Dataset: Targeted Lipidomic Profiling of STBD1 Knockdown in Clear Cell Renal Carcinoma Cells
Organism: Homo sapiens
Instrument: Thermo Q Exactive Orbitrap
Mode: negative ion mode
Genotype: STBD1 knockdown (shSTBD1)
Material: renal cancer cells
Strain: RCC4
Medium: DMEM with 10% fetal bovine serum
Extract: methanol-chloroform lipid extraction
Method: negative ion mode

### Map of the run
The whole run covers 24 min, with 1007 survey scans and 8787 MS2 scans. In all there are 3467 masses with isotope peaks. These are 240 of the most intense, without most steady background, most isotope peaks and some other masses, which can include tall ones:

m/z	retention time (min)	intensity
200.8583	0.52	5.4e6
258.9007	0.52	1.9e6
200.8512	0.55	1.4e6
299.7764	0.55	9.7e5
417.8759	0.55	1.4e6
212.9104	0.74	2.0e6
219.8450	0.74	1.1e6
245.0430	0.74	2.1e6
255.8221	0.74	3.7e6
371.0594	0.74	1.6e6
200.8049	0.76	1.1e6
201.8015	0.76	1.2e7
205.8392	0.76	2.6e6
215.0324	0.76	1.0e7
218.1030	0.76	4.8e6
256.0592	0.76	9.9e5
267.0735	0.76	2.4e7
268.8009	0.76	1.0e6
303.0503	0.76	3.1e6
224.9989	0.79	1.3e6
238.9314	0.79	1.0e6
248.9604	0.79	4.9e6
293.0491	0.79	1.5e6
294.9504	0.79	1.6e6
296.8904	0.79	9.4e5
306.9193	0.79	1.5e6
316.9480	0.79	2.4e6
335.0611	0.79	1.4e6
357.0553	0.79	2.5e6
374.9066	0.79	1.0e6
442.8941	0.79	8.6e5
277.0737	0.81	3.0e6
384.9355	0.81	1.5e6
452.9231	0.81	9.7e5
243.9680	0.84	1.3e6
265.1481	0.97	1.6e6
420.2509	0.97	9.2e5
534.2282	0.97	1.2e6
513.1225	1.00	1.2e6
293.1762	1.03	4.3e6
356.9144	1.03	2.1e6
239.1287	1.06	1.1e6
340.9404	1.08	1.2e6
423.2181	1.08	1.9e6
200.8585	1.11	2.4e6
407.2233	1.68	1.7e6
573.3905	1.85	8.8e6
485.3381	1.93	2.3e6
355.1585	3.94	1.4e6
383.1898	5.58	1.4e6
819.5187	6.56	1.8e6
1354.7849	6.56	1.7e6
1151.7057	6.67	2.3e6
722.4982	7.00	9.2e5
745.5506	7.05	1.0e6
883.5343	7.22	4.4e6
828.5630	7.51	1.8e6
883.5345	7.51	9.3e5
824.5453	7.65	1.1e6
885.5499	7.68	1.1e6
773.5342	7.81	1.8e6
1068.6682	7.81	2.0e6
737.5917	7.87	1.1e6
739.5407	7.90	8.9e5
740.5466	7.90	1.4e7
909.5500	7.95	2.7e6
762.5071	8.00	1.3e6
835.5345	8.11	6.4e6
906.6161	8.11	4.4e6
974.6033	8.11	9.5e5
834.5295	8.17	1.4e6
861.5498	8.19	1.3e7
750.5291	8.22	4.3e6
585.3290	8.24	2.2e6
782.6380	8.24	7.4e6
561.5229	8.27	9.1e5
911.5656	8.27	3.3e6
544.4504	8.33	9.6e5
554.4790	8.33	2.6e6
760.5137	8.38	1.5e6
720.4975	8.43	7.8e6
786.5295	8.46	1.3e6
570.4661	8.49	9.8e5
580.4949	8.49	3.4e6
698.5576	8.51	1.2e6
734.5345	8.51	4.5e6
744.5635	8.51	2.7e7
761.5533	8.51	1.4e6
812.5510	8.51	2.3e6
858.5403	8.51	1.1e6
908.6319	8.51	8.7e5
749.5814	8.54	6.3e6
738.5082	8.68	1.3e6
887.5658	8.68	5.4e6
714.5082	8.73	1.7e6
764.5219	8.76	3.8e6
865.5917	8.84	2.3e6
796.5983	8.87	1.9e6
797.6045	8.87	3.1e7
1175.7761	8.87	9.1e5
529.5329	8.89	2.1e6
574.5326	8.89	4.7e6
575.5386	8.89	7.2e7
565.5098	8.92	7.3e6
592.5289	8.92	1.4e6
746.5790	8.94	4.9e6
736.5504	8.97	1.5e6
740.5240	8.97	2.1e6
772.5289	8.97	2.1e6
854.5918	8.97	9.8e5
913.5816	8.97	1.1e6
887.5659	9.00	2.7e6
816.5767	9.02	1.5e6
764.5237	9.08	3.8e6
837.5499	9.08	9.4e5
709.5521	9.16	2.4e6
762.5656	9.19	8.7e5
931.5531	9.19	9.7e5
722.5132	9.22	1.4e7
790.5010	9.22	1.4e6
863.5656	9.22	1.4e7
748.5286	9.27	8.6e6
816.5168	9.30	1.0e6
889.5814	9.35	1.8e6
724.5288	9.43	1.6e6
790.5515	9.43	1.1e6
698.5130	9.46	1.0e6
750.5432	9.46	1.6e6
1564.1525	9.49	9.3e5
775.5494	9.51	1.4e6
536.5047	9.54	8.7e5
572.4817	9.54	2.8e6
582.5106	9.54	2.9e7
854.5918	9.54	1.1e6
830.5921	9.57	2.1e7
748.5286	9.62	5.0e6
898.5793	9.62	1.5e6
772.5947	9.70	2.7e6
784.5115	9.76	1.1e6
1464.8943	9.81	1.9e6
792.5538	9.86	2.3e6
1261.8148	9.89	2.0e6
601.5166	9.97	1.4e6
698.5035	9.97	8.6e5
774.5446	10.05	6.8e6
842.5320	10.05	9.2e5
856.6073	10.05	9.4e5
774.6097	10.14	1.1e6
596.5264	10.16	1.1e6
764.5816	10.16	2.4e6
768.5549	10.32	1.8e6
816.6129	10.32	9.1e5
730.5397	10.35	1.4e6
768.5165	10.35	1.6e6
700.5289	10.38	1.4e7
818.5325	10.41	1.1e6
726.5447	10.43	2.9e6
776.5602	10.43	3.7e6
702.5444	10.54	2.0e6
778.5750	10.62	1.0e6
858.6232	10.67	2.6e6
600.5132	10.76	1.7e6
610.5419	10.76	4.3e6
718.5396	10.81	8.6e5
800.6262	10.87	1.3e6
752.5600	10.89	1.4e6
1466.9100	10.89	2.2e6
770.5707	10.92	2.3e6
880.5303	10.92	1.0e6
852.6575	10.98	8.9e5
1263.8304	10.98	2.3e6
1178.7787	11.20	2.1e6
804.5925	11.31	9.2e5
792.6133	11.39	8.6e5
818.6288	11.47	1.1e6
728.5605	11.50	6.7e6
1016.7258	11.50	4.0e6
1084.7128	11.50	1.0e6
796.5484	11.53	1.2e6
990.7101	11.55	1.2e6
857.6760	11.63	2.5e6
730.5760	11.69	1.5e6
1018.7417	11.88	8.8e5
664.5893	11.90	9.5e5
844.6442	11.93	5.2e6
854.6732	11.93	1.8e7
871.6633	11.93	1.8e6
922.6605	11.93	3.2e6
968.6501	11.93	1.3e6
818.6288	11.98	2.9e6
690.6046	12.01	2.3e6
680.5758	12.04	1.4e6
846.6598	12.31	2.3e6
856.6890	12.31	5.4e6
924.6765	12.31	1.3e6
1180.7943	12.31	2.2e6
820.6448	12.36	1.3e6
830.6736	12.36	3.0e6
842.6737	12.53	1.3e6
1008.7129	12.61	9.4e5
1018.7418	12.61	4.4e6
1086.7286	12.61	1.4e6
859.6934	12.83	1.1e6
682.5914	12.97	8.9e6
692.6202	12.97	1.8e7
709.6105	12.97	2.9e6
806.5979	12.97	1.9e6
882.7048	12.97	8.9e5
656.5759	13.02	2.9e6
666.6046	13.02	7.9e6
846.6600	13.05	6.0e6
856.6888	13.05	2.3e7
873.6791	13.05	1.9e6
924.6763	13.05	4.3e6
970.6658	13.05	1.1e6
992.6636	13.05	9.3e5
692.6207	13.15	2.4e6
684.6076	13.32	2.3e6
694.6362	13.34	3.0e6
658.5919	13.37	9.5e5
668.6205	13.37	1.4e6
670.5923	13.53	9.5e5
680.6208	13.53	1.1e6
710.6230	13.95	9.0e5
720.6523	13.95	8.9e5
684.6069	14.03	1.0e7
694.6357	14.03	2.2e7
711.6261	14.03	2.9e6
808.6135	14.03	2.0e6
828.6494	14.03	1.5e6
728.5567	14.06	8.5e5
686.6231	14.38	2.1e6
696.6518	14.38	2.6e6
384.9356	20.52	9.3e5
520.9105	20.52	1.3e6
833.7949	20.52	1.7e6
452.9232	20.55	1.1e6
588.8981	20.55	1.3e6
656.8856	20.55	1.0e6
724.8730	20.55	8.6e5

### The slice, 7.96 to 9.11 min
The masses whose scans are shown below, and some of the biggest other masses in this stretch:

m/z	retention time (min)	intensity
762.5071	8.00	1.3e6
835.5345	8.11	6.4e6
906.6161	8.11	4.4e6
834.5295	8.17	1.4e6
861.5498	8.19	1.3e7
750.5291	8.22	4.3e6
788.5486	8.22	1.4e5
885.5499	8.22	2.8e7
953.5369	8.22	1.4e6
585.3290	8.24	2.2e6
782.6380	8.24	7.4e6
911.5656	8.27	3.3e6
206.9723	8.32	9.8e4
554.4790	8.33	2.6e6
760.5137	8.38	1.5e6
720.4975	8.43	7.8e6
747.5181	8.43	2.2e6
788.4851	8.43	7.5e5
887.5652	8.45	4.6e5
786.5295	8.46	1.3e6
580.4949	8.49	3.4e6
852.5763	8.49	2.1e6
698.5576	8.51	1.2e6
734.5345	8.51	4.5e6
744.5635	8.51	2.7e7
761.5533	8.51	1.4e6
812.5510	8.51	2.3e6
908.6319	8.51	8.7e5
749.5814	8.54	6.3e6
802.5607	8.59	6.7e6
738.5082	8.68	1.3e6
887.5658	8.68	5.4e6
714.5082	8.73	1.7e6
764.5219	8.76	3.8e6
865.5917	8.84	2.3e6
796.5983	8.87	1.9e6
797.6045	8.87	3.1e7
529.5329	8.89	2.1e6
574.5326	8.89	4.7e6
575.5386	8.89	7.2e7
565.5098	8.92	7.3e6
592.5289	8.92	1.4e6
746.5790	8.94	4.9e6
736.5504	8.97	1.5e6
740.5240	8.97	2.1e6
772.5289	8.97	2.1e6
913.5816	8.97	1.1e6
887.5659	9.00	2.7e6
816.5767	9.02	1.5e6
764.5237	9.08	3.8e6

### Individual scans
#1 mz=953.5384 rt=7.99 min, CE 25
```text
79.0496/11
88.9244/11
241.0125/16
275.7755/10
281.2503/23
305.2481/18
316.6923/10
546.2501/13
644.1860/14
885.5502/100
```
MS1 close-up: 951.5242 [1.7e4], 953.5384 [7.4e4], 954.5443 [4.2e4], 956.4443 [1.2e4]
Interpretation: A weak lead: PI 38:4, C47H83O13P, [M-H+HCOONa]-. This ion alone may not settle the call.
Peak assignments: 305.2481 C20H33O2-; 644.1860 C26H38NaO15P-•; 885.5502 C47H82O13P- (CHNaO2 lost)

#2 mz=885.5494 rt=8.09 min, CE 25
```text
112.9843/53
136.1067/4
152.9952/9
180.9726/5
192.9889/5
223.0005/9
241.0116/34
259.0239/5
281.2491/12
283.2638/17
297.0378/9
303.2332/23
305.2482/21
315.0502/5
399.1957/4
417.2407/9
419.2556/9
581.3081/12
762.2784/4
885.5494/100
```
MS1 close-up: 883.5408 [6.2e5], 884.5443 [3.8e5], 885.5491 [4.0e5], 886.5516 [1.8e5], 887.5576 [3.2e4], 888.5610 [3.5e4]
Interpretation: Elutes with scan 1, and the two masses fit one molecule, C47H83O13P, as [M-H+HCOONa]- there and [M-H]- here. Fragments are those of a phosphatidylinositol. Mass fits PI 38:4, C47H83O13P, as [M-H]-.
Peak assignments: 152.9952 C3H6O5P-; 223.0005 C6H8O7P-; 241.0116 C6H10O8P-; 259.0239 C13H7O6-; 281.2491 C18H33O2-; 283.2638 C18H35O2-; 297.0378 C9H14O9P-; 303.2332 C20H31O2-; 305.2482 C20H33O2-; 315.0502 C16H11O7-; 399.1957 C27H27O3-; 417.2407 C21H38O6P-; 419.2556 C21H40O6P-; 581.3081 C27H50O11P-; 885.5494 precursor

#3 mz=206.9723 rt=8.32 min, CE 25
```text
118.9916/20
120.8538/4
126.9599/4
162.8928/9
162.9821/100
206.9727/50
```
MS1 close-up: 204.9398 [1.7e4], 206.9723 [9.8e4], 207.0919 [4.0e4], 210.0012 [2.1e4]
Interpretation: Reads as inorganic or metal-containing ion.

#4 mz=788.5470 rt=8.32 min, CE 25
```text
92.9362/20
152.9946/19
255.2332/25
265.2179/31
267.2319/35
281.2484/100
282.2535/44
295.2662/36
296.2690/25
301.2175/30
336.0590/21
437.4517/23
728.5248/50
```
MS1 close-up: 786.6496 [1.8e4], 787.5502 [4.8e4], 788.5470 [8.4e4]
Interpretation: PC 16:0_17:2, C41H78NO8P, [M+HCOO]-; phosphatidylcholine by its class-specific fragments.
Peak assignments: 255.2332 C16H31O2-; 265.2179 C17H29O2-; 267.2319 C17H31O2-; 281.2484 C18H33O2-; 301.2175 C20H29O2-; 728.5248 C40H75NO8P- (C2H4O2 lost)

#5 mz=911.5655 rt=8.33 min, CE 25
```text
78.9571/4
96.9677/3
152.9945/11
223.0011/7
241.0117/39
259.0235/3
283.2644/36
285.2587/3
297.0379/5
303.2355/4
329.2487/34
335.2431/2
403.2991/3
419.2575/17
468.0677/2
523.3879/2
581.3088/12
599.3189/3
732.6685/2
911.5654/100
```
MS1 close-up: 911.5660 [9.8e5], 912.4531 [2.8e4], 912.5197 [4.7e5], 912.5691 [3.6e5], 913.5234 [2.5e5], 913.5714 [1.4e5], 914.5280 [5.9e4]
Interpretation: Fragments are those of a phosphatidylinositol. Mass fits PI 18:0_22:5, C49H85O13P, as [M-H]-.
Peak assignments: 223.0011 C6H8O7P-; 241.0117 C6H10O8P-; 283.2644 C18H35O2-; 285.2587 C21H33-; 297.0379 C9H14O9P-; 329.2487 C22H33O2-; 335.2431 C17H35O6-; 403.2991 C22H44O4P-; 419.2575 C21H40O6P-; 581.3088 C27H50O11P-; 599.3189 C27H52O12P-; 911.5654 precursor

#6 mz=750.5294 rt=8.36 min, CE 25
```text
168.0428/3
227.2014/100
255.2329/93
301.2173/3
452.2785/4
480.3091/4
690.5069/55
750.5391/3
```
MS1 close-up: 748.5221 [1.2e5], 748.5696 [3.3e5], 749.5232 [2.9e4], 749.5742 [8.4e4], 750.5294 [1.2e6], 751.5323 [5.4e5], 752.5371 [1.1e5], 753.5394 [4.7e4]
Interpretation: Fragments are those of a phosphatidylcholine. Mass fits PC 14:0_16:0, C38H76NO8P, as [M+HCOO]-.
Peak assignments: 227.2014 C14H27O2-; 255.2329 C16H31O2-; 452.2785 C21H43NO7P-; 690.5069 C37H73NO8P- (C2H4O2 lost)

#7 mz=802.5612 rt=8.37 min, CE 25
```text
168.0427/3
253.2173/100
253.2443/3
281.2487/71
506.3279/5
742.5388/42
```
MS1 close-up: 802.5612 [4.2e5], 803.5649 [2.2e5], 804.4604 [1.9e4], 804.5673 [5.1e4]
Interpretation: phosphatidylcholine; PC 16:1_18:1; C42H80NO8P; [M+HCOO]-. Double-bond positions are not determined.
Peak assignments: 253.2173 C16H29O2-; 281.2487 C18H33O2-; 742.5388 C41H77NO8P- (C2H4O2 lost)

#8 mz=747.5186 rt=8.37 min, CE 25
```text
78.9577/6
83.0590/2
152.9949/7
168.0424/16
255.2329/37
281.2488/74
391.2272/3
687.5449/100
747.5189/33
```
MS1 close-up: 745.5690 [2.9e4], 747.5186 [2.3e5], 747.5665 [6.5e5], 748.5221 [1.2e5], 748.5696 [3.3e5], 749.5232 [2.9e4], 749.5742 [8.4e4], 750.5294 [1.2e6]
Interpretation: Ion formula C40H76O10P-; adduct and structure open. The spectrum may be mixed.
Peak assignments: 152.9949 C3H6O5P-; 168.0424 C8H8O4-•; 255.2329 C16H31O2-; 281.2488 C18H33O2-; 747.5189 precursor

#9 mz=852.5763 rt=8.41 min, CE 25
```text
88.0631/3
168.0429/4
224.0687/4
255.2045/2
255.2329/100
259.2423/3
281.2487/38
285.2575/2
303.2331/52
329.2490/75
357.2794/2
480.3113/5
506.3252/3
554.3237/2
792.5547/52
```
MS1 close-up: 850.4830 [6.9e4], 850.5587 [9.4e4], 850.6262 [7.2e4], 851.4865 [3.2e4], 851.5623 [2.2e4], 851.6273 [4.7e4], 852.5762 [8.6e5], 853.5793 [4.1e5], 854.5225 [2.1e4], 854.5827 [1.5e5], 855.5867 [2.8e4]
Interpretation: Fragments are those of a phosphatidylcholine. Mass fits PC 38:5, C46H82NO8P, as [M+HCOO]-.
Peak assignments: 168.0429 C4H11NO4P-; 224.0687 C7H15NO5P-; 255.2329 C16H31O2-; 281.2487 C18H33O2-; 303.2331 C20H31O2-; 329.2490 C22H33O2-; 792.5547 C45H79NO8P- (C2H4O2 lost)

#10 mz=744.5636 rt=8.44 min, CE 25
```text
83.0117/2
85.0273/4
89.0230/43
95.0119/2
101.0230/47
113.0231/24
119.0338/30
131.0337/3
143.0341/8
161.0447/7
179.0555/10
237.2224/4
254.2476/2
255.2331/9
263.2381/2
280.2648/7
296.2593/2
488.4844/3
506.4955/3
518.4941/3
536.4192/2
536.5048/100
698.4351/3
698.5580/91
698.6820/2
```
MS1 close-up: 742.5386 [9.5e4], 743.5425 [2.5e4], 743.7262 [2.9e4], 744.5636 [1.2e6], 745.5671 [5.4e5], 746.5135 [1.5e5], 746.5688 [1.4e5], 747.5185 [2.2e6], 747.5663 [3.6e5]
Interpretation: Ion formula C41H78NO10-; adduct and structure open.
Peak assignments: 143.0341 C6H7O4-; 161.0447 C6H9O5-; 179.0555 C6H11O6-; 255.2331 C16H31O2-; 280.2648 C18H34NO-; 536.5048 C34H66NO3-; 698.5580 C40H76NO8- (CH2O2 lost)

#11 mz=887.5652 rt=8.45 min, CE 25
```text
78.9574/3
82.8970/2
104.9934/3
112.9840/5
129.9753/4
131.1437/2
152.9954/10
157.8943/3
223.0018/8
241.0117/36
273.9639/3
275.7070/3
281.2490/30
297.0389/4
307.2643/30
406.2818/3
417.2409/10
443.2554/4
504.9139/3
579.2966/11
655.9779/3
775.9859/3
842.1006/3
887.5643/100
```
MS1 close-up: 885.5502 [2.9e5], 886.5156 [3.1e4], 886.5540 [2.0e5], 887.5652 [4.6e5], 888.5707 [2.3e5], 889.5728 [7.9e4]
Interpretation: phosphatidylinositol; PI 18:1_20:2; C47H85O13P; [M-H]-.
Peak assignments: 131.1437 C8H19O-; 152.9954 C3H6O5P-; 223.0018 C6H8O7P-; 241.0117 C6H10O8P-; 281.2490 C18H33O2-; 297.0389 C9H14O9P-; 307.2643 C20H35O2-; 417.2409 C21H38O6P-; 443.2554 C23H40O6P-; 887.5643 precursor

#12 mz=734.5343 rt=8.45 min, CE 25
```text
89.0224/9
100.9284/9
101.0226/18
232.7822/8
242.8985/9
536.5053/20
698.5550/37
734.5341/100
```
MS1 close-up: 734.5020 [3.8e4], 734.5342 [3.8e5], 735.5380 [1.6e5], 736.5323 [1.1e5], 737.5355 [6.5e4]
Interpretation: Appears at about the same time as scan 10, and the two masses fit one molecule, C40H77NO8, as [M+HCOO]- there and [M+Cl]- here. The ion is then C40H77ClNO8-.

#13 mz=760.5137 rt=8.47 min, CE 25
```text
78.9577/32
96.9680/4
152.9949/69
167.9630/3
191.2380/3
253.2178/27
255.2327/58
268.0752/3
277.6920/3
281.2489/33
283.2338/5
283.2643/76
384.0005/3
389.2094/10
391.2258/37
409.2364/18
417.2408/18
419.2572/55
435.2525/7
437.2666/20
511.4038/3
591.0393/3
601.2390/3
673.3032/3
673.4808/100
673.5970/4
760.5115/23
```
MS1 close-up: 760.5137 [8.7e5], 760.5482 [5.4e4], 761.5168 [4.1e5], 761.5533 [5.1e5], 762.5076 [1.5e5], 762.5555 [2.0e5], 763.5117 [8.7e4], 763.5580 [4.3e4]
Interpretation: [M-H]- of PS 34:1, C40H76NO10P (rule-based lipid annotation).
Peak assignments: 152.9949 C3H6O5P-; 253.2178 C16H29O2-; 255.2327 C16H31O2-; 281.2489 C18H33O2-; 283.2643 C18H35O2-; 389.2094 C19H34O6P-; 391.2258 C19H36O6P-; 409.2364 C19H38O7P-; 417.2408 C21H38O6P-; 419.2572 C21H40O6P-; 435.2525 C21H40O7P-; 437.2666 C21H42O7P-; 673.4808 C37H70O8P- (C3H5NO2 lost); 760.5115 precursor

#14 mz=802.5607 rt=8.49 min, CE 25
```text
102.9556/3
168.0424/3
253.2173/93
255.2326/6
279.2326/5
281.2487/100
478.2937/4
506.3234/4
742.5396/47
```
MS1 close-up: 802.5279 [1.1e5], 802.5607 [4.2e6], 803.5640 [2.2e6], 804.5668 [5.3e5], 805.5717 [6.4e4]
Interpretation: [M+HCOO]- of PC 16:1_18:1, C42H80NO8P (rule-based lipid annotation).
Peak assignments: 253.2173 C16H29O2-; 255.2326 C16H31O2-; 279.2326 C18H31O2-; 281.2487 C18H33O2-; 742.5396 C41H77NO8P- (C2H4O2 lost)

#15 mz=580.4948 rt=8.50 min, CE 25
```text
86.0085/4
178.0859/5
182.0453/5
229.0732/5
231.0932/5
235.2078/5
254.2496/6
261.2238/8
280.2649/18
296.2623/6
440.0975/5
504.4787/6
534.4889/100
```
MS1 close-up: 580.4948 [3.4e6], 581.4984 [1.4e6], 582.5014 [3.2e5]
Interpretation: Ion formula C35H66NO5-; adduct and structure open.
Peak assignments: 182.0453 C8H8NO4-; 254.2496 C16H32NO-; 280.2649 C18H34NO-; 504.4787 C33H62NO2- (C2H4O3 lost); 534.4889 C34H64NO3- (CH2O2 lost)

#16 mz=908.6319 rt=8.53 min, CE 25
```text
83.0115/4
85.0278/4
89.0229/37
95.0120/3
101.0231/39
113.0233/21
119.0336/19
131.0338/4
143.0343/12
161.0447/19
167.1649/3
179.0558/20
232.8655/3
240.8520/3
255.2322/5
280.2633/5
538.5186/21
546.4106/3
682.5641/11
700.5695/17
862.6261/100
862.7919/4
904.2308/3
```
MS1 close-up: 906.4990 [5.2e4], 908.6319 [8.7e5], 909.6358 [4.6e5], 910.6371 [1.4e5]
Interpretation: Ion formula C47H90NO15-; adduct and structure open.
Peak assignments: 143.0343 C6H7O4-; 161.0447 C6H9O5-; 179.0558 C6H11O6-; 255.2322 C16H31O2-; 682.5641 C40H76NO7-; 862.6261 C46H88NO13- (CH2O2 lost)

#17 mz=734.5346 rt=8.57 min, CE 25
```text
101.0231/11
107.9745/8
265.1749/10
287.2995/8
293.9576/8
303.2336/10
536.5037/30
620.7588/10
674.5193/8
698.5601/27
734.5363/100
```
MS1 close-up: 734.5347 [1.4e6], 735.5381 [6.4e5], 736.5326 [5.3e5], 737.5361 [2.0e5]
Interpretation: Appears at about the same time as scan 10, and the two masses fit one molecule, C40H77NO8, as [M+HCOO]- there and [M+Cl]- here. The ion is then C40H77ClNO8-.

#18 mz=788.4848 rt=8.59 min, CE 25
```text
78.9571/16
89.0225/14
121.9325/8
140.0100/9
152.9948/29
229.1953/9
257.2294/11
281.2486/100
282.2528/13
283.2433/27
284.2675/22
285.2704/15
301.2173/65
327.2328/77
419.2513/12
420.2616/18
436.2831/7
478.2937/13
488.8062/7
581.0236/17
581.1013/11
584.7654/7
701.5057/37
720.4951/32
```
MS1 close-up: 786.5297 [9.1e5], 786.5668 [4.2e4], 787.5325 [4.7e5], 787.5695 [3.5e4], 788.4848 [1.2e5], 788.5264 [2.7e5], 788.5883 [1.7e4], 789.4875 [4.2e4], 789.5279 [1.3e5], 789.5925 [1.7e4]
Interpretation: A weak lead: PE O-36:6, C41H72NO7P, [M-H+HCOONa]-. This ion alone may not settle the call. The spectrum may be mixed.
Peak assignments: 229.1953 C17H25-; 281.2486 C18H33O2-; 283.2433 C21H31-; 301.2173 C20H29O2-; 327.2328 C22H31O2-

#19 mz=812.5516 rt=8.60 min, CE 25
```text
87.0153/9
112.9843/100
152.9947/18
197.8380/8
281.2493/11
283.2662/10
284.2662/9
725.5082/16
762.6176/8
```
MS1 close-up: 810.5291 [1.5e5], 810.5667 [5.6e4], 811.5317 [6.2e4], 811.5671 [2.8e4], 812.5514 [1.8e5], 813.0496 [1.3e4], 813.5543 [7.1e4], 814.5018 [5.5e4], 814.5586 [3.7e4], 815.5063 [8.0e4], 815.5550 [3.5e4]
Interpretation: Appears at about the same time as scan 10, and together they fit one molecule, C40H77NO8, as [M+HCOO]- there and [M+HCOO+HCOONa]- here. The ion is then C42H79NNaO12-.

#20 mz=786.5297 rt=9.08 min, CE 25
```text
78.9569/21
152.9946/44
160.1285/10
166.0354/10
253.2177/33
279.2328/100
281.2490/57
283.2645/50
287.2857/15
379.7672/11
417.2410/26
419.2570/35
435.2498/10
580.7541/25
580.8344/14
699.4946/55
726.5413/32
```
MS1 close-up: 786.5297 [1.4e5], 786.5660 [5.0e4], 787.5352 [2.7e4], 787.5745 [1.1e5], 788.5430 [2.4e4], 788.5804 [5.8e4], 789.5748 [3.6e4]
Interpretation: Fragments are those of a phosphatidylserine. Mass fits PS 36:2, C42H78NO10P, as [M-H]-.
Peak assignments: 166.0354 C4H8NO6-; 253.2177 C16H29O2-; 279.2328 C18H31O2-; 281.2490 C18H33O2-; 283.2645 C18H35O2-; 417.2410 C21H38O6P-; 419.2570 C21H40O6P-

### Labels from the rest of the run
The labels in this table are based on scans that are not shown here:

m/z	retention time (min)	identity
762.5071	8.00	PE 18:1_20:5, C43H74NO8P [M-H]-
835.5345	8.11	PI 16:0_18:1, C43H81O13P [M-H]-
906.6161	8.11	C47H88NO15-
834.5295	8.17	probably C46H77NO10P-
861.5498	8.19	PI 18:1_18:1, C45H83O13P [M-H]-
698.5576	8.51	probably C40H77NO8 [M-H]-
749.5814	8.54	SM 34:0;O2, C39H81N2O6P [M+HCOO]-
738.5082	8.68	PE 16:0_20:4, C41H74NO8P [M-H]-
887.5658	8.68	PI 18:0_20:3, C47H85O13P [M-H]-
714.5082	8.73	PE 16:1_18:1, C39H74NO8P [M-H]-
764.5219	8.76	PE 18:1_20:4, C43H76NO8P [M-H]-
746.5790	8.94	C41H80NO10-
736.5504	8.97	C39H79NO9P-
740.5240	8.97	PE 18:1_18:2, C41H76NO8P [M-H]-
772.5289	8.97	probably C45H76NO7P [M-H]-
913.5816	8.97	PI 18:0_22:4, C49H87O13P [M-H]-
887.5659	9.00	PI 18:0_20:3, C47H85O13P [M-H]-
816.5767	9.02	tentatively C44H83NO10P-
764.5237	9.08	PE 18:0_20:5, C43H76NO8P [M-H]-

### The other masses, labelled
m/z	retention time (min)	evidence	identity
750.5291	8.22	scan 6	PC 14:0_16:0, C38H76NO8P [M+HCOO]-
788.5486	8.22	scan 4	PC 16:0_17:2, C41H78NO8P [M+HCOO]-
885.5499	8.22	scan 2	PI 38:4, C47H83O13P [M-H]-
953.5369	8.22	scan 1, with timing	probably [M-H+HCOONa]- of the molecule that gives 885.5499 (PI 38:4)
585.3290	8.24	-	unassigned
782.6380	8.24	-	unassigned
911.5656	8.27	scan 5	PI 18:0_22:5, C49H85O13P [M-H]-
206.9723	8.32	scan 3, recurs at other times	probably an inorganic or metal-containing ion (perhaps background, or a peak's tail)
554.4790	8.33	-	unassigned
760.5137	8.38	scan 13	PS 34:1, C40H76NO10P [M-H]-
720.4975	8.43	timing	probably [M-H]- of the molecule that gives 788.4851 (tentatively PE O-36:6)
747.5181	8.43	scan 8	C40H76O10P- (the spectrum may be mixed)
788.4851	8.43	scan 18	tentatively PE O-36:6, C41H72NO7P [M-H+HCOONa]- (the spectrum may be mixed)
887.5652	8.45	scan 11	PI 18:1_20:2, C47H85O13P [M-H]-
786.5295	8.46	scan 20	PS 36:2, C42H78NO10P [M-H]-
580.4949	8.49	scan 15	C35H66NO5-
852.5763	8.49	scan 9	PC 38:5, C46H82NO8P [M+HCOO]-
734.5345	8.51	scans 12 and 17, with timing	probably [M+Cl]- of the molecule that gives 698.5576 (C40H77NO8)
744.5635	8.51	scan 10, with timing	probably [M+HCOO]- of the molecule that gives 698.5576 (C40H77NO8)
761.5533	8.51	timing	probably [M+NO3]- of the molecule that gives 698.5576 (C40H77NO8)
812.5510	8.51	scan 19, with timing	tentatively C42H79NNaO12-, though it may just be [M+CF3COO]- of the molecule that gives 698.5576 (C40H77NO8)
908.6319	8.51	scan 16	C47H90NO15-
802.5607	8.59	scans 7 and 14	PC 16:1_18:1, C42H80NO8P [M+HCOO]-
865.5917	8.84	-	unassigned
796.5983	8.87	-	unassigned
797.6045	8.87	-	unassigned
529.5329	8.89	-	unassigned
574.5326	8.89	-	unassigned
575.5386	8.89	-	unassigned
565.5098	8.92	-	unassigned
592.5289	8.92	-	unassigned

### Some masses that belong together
- At 8.22 min, 2 masses probably come from one molecule, PI 38:4 (C47H83O13P): 885.5499 [M-H]- and 953.5369 [M-H+HCOONa]-.
- At 8.43 min, 2 masses probably come from one molecule, tentatively PE O-36:6 (C41H72NO7P): 788.4851 [M-H+HCOONa]- and 720.4975 [M-H]-.
- At 8.51 min, 4 masses probably come from one molecule, C40H77NO8: 698.5576 [M-H]-, 744.5635 [M+HCOO]-, 734.5345 [M+Cl]- and 761.5533 [M+NO3]-.